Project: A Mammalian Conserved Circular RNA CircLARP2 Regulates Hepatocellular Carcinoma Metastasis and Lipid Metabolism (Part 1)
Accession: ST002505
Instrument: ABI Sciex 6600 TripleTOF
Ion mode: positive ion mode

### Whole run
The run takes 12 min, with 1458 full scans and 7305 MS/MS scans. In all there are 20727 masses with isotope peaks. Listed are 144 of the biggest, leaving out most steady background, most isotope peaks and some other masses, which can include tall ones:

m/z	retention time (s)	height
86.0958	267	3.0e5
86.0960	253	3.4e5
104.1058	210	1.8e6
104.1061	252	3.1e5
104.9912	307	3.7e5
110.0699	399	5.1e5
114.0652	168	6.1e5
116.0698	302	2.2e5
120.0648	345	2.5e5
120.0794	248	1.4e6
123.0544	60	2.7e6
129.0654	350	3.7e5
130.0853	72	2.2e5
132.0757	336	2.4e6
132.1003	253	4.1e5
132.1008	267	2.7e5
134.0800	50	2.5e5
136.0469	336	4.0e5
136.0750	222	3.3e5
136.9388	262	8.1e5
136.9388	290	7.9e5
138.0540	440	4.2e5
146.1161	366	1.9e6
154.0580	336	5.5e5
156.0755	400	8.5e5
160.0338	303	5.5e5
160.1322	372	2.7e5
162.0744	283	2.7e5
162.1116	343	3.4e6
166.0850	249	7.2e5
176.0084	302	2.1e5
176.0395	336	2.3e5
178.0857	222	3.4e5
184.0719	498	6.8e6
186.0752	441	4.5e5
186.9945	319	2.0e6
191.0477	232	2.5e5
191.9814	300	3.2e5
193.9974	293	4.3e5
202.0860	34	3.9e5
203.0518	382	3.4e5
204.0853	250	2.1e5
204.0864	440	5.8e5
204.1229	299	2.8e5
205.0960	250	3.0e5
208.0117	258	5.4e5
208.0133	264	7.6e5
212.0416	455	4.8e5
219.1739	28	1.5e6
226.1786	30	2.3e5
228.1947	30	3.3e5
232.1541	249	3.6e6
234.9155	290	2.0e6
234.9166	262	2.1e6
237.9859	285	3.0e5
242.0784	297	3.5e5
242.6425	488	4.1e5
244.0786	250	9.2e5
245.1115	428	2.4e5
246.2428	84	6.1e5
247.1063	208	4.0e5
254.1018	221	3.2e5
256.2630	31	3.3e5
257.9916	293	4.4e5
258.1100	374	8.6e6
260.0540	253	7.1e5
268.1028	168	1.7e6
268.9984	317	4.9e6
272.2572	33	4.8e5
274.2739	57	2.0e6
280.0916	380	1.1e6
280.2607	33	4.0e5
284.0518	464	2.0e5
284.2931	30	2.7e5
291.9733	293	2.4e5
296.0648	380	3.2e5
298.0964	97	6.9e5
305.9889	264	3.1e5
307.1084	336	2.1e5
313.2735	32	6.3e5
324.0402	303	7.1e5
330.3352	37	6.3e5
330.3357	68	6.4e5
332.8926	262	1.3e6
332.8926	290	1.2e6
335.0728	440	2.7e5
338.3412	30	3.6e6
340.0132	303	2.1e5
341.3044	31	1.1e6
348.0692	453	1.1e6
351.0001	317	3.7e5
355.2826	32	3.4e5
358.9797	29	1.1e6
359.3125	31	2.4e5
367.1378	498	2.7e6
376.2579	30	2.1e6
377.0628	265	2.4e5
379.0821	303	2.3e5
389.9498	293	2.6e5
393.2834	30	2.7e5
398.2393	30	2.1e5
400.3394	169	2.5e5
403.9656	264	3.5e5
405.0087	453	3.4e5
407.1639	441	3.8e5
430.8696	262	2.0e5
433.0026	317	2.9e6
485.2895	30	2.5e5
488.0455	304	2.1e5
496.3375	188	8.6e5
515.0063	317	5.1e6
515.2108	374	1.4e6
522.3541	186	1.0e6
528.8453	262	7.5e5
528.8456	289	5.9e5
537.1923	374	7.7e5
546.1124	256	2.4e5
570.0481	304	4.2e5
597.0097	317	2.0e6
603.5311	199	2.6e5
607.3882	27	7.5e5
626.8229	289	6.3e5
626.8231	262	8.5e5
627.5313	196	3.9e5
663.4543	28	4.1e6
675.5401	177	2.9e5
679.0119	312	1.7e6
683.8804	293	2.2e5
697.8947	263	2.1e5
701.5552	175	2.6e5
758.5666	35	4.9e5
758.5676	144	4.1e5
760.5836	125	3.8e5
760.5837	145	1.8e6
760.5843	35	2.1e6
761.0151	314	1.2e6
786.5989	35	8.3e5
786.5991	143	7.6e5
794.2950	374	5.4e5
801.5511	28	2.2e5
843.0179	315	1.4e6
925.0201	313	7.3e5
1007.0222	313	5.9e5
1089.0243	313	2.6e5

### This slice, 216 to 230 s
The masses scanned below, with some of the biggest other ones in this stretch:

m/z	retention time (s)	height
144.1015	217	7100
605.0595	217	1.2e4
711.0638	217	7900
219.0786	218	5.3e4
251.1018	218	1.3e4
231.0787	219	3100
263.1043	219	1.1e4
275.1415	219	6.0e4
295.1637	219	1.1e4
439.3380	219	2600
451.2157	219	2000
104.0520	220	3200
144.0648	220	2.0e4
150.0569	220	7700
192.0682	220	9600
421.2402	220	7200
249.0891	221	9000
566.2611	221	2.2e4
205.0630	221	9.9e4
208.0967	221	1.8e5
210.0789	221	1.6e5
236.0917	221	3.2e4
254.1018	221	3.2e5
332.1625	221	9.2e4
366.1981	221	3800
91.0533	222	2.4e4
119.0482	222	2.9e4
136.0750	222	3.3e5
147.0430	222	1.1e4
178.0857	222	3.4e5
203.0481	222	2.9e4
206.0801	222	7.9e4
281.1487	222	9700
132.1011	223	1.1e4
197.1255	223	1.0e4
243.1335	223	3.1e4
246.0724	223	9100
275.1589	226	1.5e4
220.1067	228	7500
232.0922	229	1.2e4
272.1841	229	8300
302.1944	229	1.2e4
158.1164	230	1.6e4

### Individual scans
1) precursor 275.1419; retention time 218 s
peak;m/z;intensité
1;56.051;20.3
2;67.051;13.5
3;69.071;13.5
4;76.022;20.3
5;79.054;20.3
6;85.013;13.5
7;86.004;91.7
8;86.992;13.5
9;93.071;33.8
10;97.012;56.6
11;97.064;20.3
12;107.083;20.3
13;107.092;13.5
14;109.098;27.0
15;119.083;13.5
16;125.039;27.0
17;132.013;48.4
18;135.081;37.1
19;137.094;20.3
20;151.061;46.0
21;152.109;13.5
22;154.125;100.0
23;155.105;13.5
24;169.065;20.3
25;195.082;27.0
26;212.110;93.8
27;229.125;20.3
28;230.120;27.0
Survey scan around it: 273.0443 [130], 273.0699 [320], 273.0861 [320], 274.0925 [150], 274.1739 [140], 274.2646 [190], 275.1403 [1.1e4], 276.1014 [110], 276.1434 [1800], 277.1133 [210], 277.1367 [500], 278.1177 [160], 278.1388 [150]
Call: Likely formula C12H22N2O3S ([M+H]+, ion C12H23N2O3S+). (p = 0.78).
Ranked candidates for C12H22N2O3S [M+H]+: NC(=O)CCCCCCCC1NC(C(=O)O)CS1 (in silico) 13%; not listed 87%
Peak assignments: 230.120 C11H20NO2S+ loss of CH3NO; 212.110 C11H18NOS+ loss of CH5NO2; 195.082 C11H15OS+; 169.065 C4H13N2O3S+; 135.081 C9H11O+; 97.064 C6H9O+; 97.012 C5H5S+; 93.071 C7H9+; 79.054 C6H7+; 76.022 C2H6NS+; 69.071 C5H9+

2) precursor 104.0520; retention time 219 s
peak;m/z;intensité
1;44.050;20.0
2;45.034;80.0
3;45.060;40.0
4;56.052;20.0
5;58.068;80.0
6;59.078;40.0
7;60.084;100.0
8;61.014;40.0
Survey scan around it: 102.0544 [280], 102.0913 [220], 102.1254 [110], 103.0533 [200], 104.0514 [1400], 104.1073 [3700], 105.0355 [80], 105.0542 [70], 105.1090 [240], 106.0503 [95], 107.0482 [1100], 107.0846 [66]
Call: Small ions: 44.050 C2H6N+. No confident formula. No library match. The spectrum may be mixed.

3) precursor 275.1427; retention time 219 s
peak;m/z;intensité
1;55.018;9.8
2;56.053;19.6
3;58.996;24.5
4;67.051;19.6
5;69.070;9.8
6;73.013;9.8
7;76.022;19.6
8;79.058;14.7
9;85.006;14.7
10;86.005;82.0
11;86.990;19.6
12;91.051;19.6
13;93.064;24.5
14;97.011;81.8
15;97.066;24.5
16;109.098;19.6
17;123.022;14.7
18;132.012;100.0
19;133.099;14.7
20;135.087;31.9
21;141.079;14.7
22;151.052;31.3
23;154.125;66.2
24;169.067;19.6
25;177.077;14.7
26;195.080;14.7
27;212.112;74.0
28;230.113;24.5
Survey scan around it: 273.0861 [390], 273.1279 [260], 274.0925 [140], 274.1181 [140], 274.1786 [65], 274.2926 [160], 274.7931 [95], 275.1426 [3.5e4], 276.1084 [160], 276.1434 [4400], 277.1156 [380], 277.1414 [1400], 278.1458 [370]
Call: Likely formula C12H22N2O3S ([M+H]+, ion C12H23N2O3S+). A better scan would help confirm this. (p = 0.76).
Ranked candidates for C12H22N2O3S [M+H]+: NC(=O)CCCCCCCC1NC(C(=O)O)CS1 (in silico) 11%; not listed 89%
Peak assignments: 212.112 C11H18NOS+ loss of CH5NO2; 195.080 C6H15N2O3S+ loss of C6H8; 169.067 C9H13OS+; 151.052 C4H11N2O2S+; 132.012 C4H6NO2S+; 97.066 C6H9O+; 97.011 C5H5S+; 91.051 C2H7N2O2+; 86.990 C3H3OS+; 86.005 C3H4NS+; 76.022 C2H6NS+; 69.070 C5H9+; 58.996 C2H3S+; 55.018 C3H3O+

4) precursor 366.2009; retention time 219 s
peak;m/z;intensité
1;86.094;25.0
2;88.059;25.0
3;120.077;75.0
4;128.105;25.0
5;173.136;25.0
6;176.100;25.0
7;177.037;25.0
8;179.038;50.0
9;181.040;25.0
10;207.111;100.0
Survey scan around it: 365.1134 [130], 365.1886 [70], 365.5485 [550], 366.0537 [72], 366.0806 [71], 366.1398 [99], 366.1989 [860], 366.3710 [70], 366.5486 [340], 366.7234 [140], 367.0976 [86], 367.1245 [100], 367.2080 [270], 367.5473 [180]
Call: Ion formula probably C18H28N3O5+. This spectrum alone may not be enough to confirm it. (p = 0.63) The spectrum may be mixed.
Peak assignments: 207.111 C11H15N2O2+; 120.077 C3H10N3O2+

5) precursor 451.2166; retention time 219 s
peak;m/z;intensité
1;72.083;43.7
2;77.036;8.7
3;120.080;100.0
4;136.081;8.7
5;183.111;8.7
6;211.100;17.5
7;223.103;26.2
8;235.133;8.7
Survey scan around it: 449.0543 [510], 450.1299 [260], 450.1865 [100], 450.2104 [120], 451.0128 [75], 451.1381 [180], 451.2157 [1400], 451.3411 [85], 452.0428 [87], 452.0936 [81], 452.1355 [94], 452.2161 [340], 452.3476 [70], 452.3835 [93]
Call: Ion formula probably C21H31N4O7+. (p = 0.59).
Peak assignments: 235.133 C14H19O3+; 223.103 C6H15N4O5+; 183.111 C9H15N2O2+; 120.080 C8H10N+

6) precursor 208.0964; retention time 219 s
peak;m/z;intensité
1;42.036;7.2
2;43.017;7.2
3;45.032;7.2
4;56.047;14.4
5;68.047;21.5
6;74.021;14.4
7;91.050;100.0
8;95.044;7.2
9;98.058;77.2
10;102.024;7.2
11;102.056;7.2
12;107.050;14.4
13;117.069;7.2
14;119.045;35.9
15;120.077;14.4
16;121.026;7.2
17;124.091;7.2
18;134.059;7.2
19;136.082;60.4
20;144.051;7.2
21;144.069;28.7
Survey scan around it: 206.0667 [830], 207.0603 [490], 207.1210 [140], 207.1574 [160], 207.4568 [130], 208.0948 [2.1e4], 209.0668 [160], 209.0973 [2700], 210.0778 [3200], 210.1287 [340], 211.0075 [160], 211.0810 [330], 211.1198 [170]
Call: Ion formula probably C11H14NO3+. A better scan would help confirm this. Some main peaks are unassigned, so the spectrum may be mixed.

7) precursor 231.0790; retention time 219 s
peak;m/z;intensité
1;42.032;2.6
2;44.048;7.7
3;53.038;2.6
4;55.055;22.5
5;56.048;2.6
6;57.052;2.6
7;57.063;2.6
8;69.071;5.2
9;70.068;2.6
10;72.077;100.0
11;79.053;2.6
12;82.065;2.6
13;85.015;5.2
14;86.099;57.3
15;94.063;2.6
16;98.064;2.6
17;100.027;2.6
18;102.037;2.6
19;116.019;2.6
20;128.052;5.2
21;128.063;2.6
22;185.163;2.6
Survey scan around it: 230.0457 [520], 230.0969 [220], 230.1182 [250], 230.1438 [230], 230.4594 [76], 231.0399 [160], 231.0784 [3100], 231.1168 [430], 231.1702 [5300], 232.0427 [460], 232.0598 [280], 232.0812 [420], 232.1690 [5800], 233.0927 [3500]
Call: Ion formula probably C9H15N2O3S+. Another ion of the same compound would help confirm this. Some main peaks are unassigned, so the spectrum may be mixed. The spectrum may be mixed.

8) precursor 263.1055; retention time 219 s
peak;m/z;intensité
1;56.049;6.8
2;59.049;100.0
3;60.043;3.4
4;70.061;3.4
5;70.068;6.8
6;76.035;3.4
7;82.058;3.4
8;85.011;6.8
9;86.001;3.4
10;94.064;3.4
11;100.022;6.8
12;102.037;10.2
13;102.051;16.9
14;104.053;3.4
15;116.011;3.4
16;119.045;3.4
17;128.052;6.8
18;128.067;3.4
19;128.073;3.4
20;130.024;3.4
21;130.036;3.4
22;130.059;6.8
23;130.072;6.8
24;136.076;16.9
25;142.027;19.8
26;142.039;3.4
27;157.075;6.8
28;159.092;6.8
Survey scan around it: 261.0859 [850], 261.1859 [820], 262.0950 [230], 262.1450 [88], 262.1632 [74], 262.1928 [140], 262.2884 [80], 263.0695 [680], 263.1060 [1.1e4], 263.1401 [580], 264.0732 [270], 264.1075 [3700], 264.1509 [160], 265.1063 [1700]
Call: Small ions: 59.049 C3H7O+, 56.049 C3H6N+. No confident formula. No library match.

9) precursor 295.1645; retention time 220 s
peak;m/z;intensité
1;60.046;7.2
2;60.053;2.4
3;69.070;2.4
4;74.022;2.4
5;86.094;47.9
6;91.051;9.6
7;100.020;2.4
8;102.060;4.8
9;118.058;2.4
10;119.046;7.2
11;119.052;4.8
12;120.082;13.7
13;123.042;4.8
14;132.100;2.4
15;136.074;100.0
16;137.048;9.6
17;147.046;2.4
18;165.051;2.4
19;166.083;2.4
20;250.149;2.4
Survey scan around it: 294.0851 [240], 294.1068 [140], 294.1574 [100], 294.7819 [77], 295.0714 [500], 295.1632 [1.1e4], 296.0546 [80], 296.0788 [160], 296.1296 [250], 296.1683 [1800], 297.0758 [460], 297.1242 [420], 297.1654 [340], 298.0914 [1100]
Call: [M+H]+ of C15H22N2O4; probably Ile-Tyr, CCC(C)C(N)C(=O)NC(Cc1ccc(O)cc1)C(=O)O or a near isomer. (p = 0.73).
Peak assignments: 136.074 C8H10NO+; 123.042 C7H7O2+; 120.082 C8H10N+; 119.046 C3H7N2O3+; 91.051 C2H7N2O2+

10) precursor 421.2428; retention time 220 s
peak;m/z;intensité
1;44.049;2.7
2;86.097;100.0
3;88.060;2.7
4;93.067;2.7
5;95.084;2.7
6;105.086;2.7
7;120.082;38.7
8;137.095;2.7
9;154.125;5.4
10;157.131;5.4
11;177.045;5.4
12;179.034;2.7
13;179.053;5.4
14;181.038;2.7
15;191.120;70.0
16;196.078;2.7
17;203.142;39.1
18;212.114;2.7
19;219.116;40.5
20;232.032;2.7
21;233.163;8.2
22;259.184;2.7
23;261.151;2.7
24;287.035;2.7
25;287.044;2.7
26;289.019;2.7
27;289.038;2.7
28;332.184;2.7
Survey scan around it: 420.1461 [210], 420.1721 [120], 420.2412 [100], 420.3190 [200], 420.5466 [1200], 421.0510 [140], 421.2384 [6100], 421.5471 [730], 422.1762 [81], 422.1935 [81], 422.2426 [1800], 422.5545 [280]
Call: Ion formula probably C21H33N4O5+. A better scan would help confirm this. (p = 0.73).
Peak assignments: 233.163 C14H21N2O+; 219.116 C17H15+; 203.142 C14H19O+; 120.082 C8H10N+; 86.097 C5H12N+

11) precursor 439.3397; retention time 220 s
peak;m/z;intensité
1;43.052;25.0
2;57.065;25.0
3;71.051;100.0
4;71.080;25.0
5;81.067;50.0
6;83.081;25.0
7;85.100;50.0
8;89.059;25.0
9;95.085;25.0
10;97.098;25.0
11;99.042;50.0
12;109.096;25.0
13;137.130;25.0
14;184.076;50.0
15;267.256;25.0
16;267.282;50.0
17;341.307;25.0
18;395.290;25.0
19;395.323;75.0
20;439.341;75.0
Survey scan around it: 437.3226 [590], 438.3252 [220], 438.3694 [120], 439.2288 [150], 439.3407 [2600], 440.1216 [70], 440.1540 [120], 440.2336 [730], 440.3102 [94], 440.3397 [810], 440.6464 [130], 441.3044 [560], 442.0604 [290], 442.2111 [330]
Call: Small ions: 95.085 C7H11+, 89.059 C4H9O2+, 85.100 C6H13+. Possible markers: 89.059 (polyethylene glycol unit). No confident formula. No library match.

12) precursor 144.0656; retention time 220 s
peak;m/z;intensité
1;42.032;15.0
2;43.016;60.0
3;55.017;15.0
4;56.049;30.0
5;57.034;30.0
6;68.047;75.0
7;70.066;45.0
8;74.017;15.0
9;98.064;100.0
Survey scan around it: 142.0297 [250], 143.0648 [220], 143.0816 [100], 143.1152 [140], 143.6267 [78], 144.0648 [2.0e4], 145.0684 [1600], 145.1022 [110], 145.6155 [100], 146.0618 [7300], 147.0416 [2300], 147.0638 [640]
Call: Ion formula probably C6H10NO3+. Possibly formed in the source.

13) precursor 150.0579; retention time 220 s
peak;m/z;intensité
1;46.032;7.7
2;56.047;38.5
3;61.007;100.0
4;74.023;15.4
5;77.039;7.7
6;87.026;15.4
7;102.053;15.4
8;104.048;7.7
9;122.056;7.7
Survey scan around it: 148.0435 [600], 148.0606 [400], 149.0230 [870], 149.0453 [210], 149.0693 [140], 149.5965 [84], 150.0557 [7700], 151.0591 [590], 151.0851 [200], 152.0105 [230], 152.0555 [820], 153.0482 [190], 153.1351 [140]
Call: Composition C5H12NO2S+; not identified further. A better scan would help confirm this. (p = 0.97).
Ranked candidates for C5H11NO2S [M+H]+: Methionine, CSCCC(N)C(=O)O 44%; 1-aci-nitro-omega-(methylsulfanyl)alkane, CSCCCC=[N+]([O-])O 12%; not listed 44%
Peak assignments: 87.026 C4H7S+ loss of CH5NO2; 74.023 C2H4NO2+ loss of C3H8S

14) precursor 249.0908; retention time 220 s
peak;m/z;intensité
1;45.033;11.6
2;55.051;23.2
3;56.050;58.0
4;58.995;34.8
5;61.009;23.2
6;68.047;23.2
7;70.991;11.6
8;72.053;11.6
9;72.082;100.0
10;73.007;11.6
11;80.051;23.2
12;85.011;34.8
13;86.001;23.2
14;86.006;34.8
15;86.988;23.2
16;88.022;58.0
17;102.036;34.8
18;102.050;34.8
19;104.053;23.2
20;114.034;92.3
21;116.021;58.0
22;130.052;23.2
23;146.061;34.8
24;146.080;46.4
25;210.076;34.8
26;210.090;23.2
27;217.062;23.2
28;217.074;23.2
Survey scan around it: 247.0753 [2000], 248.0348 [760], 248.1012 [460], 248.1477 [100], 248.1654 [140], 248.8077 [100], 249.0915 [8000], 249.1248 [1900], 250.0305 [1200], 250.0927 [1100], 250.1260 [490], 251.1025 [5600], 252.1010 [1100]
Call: Ion formula probably C9H17N2O4S+. A better scan would help confirm this. (p = 0.71).
Ranked candidates for C9H16N2O4S [M+H]+: 2-[(2-acetamidoacetyl)amino]-4-methylsulfanylbutanoic acid, CSCCC(NC(=O)CNC(C)=O)C(=O)O 11%; CSCCC(NC(=O)C(N)C(C)=O)C(=O)O (in silico) 3%; not listed 86%
Peak assignments: 217.062 C8H13N2O3S+ loss of CH4O; 146.080 C6H12NO3+; 104.053 C4H10NS+; 102.036 C4H8NS+; 88.022 C3H6NS+; 86.006 C3H4NS+; 85.011 C4H5S+; 80.051 C5H6N+; 61.009 C2H5S+; 58.995 C2H3S+; 56.050 C3H6N+; 45.033 C2H5O+

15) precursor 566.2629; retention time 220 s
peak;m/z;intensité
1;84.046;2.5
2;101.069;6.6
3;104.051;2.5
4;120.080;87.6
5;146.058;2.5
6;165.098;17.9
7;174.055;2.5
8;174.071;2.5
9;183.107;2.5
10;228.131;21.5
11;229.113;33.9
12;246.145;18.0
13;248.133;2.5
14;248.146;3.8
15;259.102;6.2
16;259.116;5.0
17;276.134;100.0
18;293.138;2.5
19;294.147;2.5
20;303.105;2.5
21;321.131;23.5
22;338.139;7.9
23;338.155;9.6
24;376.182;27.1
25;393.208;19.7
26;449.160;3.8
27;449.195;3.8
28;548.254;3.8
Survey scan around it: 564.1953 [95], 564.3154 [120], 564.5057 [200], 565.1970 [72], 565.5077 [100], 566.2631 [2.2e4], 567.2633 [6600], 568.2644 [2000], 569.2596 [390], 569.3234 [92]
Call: No confident formula. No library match.

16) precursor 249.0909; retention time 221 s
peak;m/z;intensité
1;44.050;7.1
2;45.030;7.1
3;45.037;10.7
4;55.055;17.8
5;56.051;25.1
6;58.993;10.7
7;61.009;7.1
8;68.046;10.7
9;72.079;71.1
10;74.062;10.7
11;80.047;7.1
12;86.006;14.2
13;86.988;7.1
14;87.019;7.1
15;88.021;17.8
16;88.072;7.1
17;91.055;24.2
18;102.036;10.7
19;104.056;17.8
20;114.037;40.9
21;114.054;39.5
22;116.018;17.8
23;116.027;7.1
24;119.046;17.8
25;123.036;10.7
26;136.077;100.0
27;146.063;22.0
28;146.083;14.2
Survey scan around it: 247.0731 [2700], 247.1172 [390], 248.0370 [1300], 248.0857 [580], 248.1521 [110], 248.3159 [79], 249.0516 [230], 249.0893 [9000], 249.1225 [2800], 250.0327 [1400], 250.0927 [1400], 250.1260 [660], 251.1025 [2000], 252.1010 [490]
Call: Ion formula probably C9H17N2O4S+. A better scan would help confirm this.

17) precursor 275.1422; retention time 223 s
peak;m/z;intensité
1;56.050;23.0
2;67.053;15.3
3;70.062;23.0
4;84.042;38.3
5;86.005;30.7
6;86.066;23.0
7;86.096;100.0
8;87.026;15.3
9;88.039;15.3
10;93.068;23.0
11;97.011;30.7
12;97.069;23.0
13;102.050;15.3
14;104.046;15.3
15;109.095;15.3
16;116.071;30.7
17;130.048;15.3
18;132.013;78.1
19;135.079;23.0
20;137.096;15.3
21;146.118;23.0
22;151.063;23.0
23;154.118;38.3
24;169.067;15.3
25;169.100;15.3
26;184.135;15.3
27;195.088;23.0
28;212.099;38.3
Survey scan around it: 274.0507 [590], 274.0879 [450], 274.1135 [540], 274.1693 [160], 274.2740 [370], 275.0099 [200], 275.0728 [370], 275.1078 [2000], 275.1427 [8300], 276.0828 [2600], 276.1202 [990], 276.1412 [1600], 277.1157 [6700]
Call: Likely formula C12H22N2O3S ([M+H]+, ion C12H23N2O3S+). (p = 0.76). Class: Carboxylic acids and derivatives. A better scan would help confirm this.
Ranked candidates for C12H22N2O3S [M+H]+: NC(=O)CCCCCCCC1NC(C(=O)O)CS1 (in silico) 11%; not listed 89%
Peak assignments: 169.067 C9H13OS+; 146.118 C7H16NO2+; 137.096 C9H13O+; 135.079 C9H11O+; 116.071 C5H10NO2+; 97.011 C5H5S+; 88.039 C3H6NO2+; 87.026 C4H7S+; 86.096 C5H12N+; 86.005 C3H4NS+; 56.050 C3H6N+

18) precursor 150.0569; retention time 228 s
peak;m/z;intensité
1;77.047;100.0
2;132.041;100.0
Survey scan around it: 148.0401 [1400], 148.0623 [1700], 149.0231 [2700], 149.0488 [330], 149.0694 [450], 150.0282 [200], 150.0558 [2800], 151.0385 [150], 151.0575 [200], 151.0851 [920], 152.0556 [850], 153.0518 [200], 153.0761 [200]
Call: Likely Methionine, CSCCC(N)C(=O)O (C5H11NO2S, [M+H]+). A better scan would help confirm this. (p = 0.85).
Ranked candidates for C5H11NO2S [M+H]+: Methionine, CSCCC(N)C(=O)O 85%; not listed 15%

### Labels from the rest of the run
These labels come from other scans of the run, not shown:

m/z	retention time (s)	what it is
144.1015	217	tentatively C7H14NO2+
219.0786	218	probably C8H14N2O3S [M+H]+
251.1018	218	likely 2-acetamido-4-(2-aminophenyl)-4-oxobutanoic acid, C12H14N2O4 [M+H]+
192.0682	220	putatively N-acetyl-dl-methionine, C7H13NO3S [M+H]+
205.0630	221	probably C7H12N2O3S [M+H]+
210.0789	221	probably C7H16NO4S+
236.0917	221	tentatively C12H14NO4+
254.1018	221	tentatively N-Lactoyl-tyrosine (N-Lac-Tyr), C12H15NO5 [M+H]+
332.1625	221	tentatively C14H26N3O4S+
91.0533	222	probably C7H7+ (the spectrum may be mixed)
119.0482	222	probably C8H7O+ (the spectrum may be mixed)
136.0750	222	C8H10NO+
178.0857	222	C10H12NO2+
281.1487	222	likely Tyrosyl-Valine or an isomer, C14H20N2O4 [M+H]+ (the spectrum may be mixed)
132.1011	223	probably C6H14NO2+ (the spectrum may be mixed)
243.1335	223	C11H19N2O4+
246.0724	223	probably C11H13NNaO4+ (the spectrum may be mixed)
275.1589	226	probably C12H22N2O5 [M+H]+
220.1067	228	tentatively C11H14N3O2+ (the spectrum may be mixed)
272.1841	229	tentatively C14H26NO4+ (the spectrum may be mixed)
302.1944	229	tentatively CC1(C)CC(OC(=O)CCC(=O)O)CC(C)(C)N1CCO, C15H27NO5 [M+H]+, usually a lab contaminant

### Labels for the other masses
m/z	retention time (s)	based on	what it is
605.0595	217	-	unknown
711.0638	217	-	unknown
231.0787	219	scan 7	tentatively C9H15N2O3S+ (the spectrum may be mixed)
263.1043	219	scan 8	unknown
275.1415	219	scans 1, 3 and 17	probably C12H22N2O3S [M+H]+
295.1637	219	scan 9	likely Ile-Tyr or an isomer, C15H22N2O4 [M+H]+
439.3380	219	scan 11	unknown
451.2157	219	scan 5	tentatively C21H31N4O7+
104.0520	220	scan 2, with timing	probably an in-source fragment of the molecule that gives 249.0891 (tentatively C9H17N2O4S+)
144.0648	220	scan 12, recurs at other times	tentatively C6H10NO3+ (perhaps background, or a peak's tail)
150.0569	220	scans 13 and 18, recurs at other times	likely Methionine, C5H11NO2S [M+H]+ (perhaps background, or a peak's tail)
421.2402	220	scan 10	tentatively C21H33N4O5+
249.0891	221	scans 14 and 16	tentatively C9H17N2O4S+
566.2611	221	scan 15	unknown
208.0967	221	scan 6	tentatively C11H14NO3+ (the spectrum may be mixed)
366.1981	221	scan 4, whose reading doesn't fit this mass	unknown
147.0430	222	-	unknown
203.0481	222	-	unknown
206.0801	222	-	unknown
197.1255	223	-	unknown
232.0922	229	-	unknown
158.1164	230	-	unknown